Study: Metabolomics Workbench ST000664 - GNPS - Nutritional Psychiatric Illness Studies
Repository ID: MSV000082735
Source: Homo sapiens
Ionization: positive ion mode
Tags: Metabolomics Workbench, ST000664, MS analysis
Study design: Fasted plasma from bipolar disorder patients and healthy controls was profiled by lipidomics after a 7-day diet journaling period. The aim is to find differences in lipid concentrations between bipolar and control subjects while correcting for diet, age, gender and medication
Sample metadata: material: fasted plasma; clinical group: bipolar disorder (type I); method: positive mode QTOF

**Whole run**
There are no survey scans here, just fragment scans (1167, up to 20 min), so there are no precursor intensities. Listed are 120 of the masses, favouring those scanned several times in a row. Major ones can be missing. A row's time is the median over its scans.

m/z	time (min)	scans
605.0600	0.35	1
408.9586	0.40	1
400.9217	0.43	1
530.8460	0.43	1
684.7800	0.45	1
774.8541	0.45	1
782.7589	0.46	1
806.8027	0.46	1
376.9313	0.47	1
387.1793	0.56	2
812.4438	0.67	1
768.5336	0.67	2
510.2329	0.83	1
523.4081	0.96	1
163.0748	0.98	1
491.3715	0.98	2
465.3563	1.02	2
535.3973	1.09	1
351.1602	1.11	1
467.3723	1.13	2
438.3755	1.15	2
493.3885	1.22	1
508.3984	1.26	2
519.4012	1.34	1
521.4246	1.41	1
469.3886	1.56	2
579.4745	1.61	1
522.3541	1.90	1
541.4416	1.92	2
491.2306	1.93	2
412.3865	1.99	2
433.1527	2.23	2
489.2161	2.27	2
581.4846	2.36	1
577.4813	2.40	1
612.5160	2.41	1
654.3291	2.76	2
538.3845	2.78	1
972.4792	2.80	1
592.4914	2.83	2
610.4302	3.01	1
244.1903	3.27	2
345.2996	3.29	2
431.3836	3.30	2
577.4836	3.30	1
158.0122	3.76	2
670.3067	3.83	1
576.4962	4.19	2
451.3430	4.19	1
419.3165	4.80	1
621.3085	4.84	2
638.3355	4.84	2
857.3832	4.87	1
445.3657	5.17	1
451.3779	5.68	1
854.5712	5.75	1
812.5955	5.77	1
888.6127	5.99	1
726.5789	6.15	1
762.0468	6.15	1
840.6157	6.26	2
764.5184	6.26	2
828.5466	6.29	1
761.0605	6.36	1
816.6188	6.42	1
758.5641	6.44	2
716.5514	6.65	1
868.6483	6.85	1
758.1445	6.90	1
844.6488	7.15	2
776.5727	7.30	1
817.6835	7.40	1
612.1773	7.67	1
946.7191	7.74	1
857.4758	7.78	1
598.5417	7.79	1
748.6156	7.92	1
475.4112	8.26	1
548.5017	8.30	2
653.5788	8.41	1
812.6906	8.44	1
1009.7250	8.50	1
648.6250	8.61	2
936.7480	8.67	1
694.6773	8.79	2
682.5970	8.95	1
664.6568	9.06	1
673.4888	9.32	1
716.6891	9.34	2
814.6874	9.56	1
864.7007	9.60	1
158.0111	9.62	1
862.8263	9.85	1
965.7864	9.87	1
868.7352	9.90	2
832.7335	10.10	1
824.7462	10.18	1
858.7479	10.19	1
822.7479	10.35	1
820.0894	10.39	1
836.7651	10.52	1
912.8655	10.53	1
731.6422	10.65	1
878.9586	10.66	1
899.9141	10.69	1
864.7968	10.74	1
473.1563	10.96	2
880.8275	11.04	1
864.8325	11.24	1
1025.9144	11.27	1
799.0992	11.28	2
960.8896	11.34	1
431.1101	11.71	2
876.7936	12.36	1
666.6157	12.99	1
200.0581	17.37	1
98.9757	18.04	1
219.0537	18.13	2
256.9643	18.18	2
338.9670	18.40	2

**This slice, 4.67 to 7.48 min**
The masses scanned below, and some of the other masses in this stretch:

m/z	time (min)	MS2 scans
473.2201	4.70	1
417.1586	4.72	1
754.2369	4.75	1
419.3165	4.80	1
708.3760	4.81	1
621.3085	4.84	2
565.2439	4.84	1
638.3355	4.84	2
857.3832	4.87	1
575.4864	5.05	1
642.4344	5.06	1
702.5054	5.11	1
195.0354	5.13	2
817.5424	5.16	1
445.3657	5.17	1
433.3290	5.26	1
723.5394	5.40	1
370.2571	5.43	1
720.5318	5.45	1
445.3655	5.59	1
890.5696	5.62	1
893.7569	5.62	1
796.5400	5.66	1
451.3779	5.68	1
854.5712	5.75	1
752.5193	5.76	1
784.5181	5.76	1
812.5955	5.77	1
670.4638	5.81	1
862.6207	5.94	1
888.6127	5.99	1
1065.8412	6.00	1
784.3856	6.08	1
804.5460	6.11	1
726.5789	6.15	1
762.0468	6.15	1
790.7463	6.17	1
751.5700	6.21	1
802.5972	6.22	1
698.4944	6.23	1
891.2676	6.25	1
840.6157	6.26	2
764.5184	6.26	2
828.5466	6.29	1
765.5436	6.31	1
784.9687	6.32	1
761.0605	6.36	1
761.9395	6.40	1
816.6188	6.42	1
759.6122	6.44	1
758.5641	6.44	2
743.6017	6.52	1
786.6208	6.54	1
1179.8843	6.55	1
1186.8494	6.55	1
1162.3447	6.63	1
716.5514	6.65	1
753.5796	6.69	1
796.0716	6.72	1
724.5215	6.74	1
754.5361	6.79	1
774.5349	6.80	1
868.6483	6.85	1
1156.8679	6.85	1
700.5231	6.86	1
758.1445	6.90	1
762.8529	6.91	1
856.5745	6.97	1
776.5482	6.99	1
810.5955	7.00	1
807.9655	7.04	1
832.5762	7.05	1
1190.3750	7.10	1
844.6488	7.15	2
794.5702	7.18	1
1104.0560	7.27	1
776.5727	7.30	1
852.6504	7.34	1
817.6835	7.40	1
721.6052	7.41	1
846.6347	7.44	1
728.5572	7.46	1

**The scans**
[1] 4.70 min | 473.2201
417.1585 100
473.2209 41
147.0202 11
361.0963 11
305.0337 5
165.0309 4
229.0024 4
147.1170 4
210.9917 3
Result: Neutral losses: C4H8 to 417.1585. Formula candidates: C23H39O6P2+, score 0.14.

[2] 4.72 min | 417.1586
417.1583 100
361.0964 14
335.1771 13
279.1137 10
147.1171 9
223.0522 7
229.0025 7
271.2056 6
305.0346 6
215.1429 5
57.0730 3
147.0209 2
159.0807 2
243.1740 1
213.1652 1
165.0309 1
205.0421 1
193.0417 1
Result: Peaks explained: 361.0964 C15H23O6P2+, 335.1771 C19H28O3P+, 223.0522 C11H12O3P+, 147.1171 C11H15+. C19H31O6P2+; most likely C19H30O6P2 as [M+H]+. No structure assigned.
Chance of each structure for C19H30O6P2 [M+H]+: CC(C)(C)c1ccc(OP2OCC3(COP(O)OC3)CO2)c(C(C)(C)C)c1 0.49 | none of these 0.51

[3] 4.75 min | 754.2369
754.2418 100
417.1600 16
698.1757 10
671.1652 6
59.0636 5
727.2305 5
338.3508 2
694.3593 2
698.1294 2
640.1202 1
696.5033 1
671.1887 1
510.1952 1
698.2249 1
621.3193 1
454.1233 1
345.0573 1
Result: Neutral losses: HCN to 727.2305. Formula candidates: C30H44NO21+, score 0.16.

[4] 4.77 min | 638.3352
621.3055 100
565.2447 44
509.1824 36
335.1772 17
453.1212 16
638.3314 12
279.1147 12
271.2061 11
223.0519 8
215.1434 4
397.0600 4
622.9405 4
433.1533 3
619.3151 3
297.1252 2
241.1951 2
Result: Fragments: 453.1212 C21H27O7P2+, 397.0600 C17H19O7P2+, 271.2061 C19H27O+, 223.0519 C11H12O3P+, 215.1434 C15H19O+. Ion formula probably C33H54NO7P2+.

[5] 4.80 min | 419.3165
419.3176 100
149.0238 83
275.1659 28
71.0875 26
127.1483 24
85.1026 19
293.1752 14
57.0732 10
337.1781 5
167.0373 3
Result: Fragment formulas: 275.1659 C17H23O3+, 149.0238 C8H5O3+, 127.1483 C9H19+. Tentatively Diisononyl phthalate, CC(C)CCCCCCOC(=O)c1ccccc1C(=O)OCCCCCCC(C)C or a related isomer (C26H42O4, [M+H]+). Class: Benzene and substituted derivatives.

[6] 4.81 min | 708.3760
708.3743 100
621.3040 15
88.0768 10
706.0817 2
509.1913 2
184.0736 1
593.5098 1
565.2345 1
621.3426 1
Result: Fragments with one fitting formula: 88.0768 C4H10NO+. Formula candidates: C33H58NO15+, score 0.18.

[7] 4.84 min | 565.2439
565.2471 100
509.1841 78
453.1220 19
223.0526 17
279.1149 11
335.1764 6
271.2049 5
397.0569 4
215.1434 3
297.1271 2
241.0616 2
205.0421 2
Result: Neutral losses: C4H8 to 509.1841. Ion formula probably C29H43O7P2+.

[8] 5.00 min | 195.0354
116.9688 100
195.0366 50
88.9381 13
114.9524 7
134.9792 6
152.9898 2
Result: Reads as inorganic or metal-containing ion.

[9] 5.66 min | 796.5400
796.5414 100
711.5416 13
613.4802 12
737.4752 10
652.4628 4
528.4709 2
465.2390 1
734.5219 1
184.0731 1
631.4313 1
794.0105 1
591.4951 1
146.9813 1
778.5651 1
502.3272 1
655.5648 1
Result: Neutral losses: C3H9N to 737.4752. Peaks explained: 737.4752 C39H71NaO9P+, 465.2390 C23H39NaO6P+, 146.9813 C2H5NaO4P+. Ion formula C42H80NNaO9P+; adduct and structure open. Class: Glycerophospholipids.

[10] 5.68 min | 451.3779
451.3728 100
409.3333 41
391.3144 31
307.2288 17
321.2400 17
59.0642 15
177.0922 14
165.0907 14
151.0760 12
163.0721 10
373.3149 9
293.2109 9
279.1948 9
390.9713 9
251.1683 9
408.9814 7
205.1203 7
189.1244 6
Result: Neutral losses: C3H6 to 409.3333.

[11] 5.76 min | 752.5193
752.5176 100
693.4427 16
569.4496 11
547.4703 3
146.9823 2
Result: Ion formula C40H76NNaO8P+; adduct and structure open. Class: Glycerophospholipids.

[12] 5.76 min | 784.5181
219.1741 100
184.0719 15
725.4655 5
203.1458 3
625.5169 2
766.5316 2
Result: Fragment formulas: 219.1741 C15H23O+, 184.0719 C7H10N3O3+. Tentatively Irganox 3114, CC(C)(C)c1cc(Cn2c(=O)n(Cc3cc(C(C)(C)C)c(O)c(C(C)(C)C)c3)c(=O)n(Cc3cc(C(C)(C)C)c(O)c(C(C)(C)C)c3)c2=O)cc(C(C)(C)C)c1O (C48H69N3O6, [M+H]+). Class: Benzene and substituted derivatives.
Chance of each structure for C48H69N3O6 [M+H]+: Irganox 3114, CC(C)(C)c1cc(Cn2c(=O)n(Cc3cc(C(C)(C)C)c(O)c(C(C)(C)C)c3)c(=O)n(Cc3cc(C(C)(C)C)c(O)c(C(C)(C)C)c3)c2=O)cc(C(C)(C)C)c1O 0.60 | CC(C)(C)c1cc(Cn2c(=O)n(Cc3cc(C(C)(C)C)c(O)c(C(C)(C)C)c3)c(=O)n(Cc3ccc(C(C)(C)C)c(O)c3C(C)(C)C)c2=O)cc(C(C)(C)C)c1O 0.03 | none of these 0.37

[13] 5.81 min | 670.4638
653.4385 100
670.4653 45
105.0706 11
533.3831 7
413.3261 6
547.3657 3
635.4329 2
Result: Peaks explained: 653.4385 C40H61O7+, 533.3831 C32H53O6+, 105.0706 C8H9+. Tentatively CCCCCCCCCCCCCCCCCC(=O)OCC(O)C1OC(c2ccc(C)cc2)OC2COC(c3ccc(C)cc3)OC21 or a related isomer (C40H60O7, [M+NH4]+).

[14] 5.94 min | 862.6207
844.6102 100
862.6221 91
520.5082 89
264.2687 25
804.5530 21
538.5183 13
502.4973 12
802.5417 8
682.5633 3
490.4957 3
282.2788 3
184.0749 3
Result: Neutral losses: C12H20O10 to 538.5183. Fragments: 844.6102 C46H86NO12+, 804.5530 C42H78NO13+, 520.5082 C34H66NO2+, 264.2687 C18H34N+. A weak lead: Hex2Cer 34:1;O2, C46H87NO13, [M+H]+.

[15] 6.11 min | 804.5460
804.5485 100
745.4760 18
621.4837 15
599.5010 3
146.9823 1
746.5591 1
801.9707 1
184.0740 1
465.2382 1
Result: Neutral losses: C3H9N to 745.4760. Fragments: 745.4760 C41H71NaO8P+, 146.9823 C2H5NaO4P+. C44H80NNaO8P+; most likely C44H80NO8P as [M+Na]+. No structure assigned. Class: Glycerophospholipids.

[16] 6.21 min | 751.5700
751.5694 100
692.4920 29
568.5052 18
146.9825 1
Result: Ion formula C41H81N2NaO6P+; adduct and structure open.

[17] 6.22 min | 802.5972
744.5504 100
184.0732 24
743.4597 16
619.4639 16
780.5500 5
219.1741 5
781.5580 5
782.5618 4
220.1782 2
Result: Ion formula probably C44H85NO9P+. A better scan would help confirm this.

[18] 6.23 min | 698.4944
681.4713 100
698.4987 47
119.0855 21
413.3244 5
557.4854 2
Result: Neutral losses: NH3 to 681.4713. Assigned ions: 681.4713 C42H65O7+, 119.0855 C9H11+. Ion formula probably C42H68NO7+.
Chance of each structure for C42H64O7 [M+NH4]+: CCCCCCCCCCCCCCCCCC(=O)OCC(O)C1OC(c2ccc(C)c(C)c2)OC2COC(c3ccc(C)c(C)c3)OC21 0.14 | none of these 0.86

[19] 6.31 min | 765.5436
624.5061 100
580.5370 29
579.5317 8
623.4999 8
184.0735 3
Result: Ion formula probably C40H79NO10P+. What was isolated is the M+1 isotope of that ion.

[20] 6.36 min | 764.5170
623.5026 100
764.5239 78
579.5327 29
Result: Neutral losses: C2H8NO4P to 623.5026. Ion formula C43H75NO8P+; adduct and structure open.

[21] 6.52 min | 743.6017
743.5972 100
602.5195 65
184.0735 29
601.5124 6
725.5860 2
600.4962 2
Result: Formula candidates: C42H84N2O6P+, score 0.42.

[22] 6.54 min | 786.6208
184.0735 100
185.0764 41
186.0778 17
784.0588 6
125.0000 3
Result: Ion formula probably C45H87NO7P+.

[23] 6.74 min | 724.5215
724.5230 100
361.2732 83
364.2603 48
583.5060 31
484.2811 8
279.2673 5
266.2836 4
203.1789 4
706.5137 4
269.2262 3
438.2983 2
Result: Neutral losses: C2H8NO4P to 583.5060. Assigned product ions: 484.2811 C25H43NO6P+, 364.2603 C18H39NO4P+, 361.2732 C23H37O3+. A weak lead: PE O-36:5, C41H74NO7P, [M+H]+.

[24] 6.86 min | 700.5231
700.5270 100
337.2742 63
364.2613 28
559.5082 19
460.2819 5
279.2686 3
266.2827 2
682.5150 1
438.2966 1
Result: Neutral losses: C2H8NO4P to 559.5082. Peaks explained: 559.5082 C37H67O3+, 460.2819 C23H43NO6P+, 364.2613 C18H39NO4P+, 337.2742 C21H37O3+. A weak lead: PE O-34:3, C39H74NO7P, [M+H]+.

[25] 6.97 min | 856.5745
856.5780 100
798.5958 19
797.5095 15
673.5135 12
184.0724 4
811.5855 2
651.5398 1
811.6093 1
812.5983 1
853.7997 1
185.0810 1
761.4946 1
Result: Neutral losses: C3H9N to 797.5095. Ion formula C48H84NNaO8P+; adduct and structure open. Class: Glycerophospholipids.

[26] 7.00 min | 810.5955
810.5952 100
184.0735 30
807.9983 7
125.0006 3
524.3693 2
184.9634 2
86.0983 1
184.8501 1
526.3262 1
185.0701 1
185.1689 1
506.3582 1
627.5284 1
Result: Fragments: 184.0735 C5H15NO4P+, 125.0006 C2H6O4P+. Fragments are those of a phosphatidylcholine. Mass fits PC 38:4, C46H84NO8P, as [M+H]+. Sum composition; the individual chains are not resolved.

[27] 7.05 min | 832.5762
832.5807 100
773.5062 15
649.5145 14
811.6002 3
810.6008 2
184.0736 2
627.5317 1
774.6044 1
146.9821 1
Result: Appears at about the same time as scan 26, and together they fit one molecule, C46H84NO8P, as [M+H]+ there and [M+Na]+ here. The ion is then C46H84NNaO8P+.

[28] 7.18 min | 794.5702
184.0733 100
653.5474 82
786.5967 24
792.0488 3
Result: Ion formula probably C45H81NO8P+. A better scan would help confirm this.

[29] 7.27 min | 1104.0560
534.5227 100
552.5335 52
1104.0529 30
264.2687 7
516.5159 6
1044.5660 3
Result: Assigned product ions: 516.5159 C35H66NO+, 264.2687 C18H34N+. Ion formula probably C70H139N2O6+. Some main peaks are unassigned, so the spectrum may be mixed.

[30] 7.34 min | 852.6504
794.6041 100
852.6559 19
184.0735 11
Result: Ion formula probably C49H91NO8P+. A better scan would help confirm this.

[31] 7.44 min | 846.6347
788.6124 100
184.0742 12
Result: A weak lead: PC O-42:7, C50H88NO7P, [M+H]+. A better scan would help confirm this.

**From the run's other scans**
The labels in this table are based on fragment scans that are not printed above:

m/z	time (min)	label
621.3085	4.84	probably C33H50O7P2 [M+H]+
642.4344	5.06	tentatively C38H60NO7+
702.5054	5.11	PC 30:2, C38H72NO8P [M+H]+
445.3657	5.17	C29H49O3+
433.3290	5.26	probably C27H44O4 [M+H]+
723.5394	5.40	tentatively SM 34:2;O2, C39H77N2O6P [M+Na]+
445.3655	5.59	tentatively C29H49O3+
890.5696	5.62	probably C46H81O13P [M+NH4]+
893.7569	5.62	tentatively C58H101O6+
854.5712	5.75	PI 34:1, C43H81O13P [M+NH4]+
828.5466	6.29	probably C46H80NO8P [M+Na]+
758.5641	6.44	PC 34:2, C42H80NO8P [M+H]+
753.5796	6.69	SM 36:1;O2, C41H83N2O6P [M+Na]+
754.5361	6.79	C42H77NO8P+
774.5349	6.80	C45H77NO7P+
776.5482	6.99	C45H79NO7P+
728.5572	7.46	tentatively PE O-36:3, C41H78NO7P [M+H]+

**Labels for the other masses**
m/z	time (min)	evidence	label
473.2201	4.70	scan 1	unassigned
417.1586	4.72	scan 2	probably C19H30O6P2 [M+H]+
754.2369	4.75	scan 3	unassigned
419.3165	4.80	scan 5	tentatively Diisononyl phthalate or an isomer, C26H42O4 [M+H]+, usually a lab contaminant
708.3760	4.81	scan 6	unassigned
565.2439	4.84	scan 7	tentatively C29H43O7P2+
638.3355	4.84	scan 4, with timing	probably [M+NH4]+ of the molecule that gives 621.3085 (C33H50O7P2)
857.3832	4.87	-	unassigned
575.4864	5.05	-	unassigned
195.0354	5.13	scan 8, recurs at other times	probably an inorganic or metal-containing ion (perhaps background, or a peak's tail)
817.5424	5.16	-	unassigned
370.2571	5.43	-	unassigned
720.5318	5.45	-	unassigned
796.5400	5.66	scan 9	C42H80NNaO9P+
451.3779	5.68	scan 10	unassigned
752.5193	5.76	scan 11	C40H76NNaO8P+
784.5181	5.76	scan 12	tentatively Irganox 3114, C48H69N3O6 [M+H]+, usually a lab contaminant
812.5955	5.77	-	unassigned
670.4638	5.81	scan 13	tentatively CCCCCCCCCCCCCCCCCC(=O)OCC(O)C1OC(c2ccc(C)cc2)OC2COC(c3ccc(C)cc3)OC21 or an isomer, C40H60O7 [M+NH4]+, usually a lab contaminant
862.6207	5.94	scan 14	tentatively Hex2Cer 34:1;O2, C46H87NO13 [M+H]+
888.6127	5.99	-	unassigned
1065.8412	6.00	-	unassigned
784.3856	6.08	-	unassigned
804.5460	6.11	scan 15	probably C44H80NO8P [M+Na]+
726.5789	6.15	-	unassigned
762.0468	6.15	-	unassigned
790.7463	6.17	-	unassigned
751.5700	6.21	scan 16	probably C41H81N2NaO6P+
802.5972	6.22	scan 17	tentatively C44H85NO9P+
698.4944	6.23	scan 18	tentatively C42H68NO7+
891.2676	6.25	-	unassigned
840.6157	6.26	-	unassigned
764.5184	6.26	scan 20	probably C43H75NO8P+
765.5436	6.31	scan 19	perhaps an isotope peak of C40H79NO10P+
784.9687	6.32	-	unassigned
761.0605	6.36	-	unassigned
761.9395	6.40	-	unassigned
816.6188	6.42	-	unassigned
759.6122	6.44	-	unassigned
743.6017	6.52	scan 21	unassigned
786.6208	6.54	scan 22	perhaps an isotope peak of C45H87NO7P+
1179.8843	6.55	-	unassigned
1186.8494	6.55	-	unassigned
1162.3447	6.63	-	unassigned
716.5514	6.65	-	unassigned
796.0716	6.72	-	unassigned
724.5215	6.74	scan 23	tentatively PE O-36:5, C41H74NO7P [M+H]+
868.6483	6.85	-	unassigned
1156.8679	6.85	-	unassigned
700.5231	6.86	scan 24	tentatively PE O-34:3, C39H74NO7P [M+H]+
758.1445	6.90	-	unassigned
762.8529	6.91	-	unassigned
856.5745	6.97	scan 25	C48H84NNaO8P+
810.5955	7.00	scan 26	PC 38:4, C46H84NO8P [M+H]+
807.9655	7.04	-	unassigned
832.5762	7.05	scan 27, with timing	probably [M+Na]+ of the molecule that gives 810.5955 (PC 38:4)
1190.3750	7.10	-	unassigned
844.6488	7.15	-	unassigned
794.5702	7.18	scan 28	tentatively C45H81NO8P+
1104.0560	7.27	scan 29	tentatively C70H139N2O6+ (the spectrum may be mixed)
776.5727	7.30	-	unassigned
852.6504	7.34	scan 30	tentatively C49H91NO8P+
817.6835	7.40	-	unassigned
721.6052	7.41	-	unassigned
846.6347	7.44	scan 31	tentatively PC O-42:7, C50H88NO7P [M+H]+

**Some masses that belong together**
- At 4.84 min, 2 masses probably come from one molecule, C33H50O7P2: 621.3085 [M+H]+ and 638.3355 [M+NH4]+.
- At 7.00 min, 2 masses probably come from one molecule, PC 38:4 (C46H84NO8P): 810.5955 [M+H]+ and 832.5762 [M+Na]+.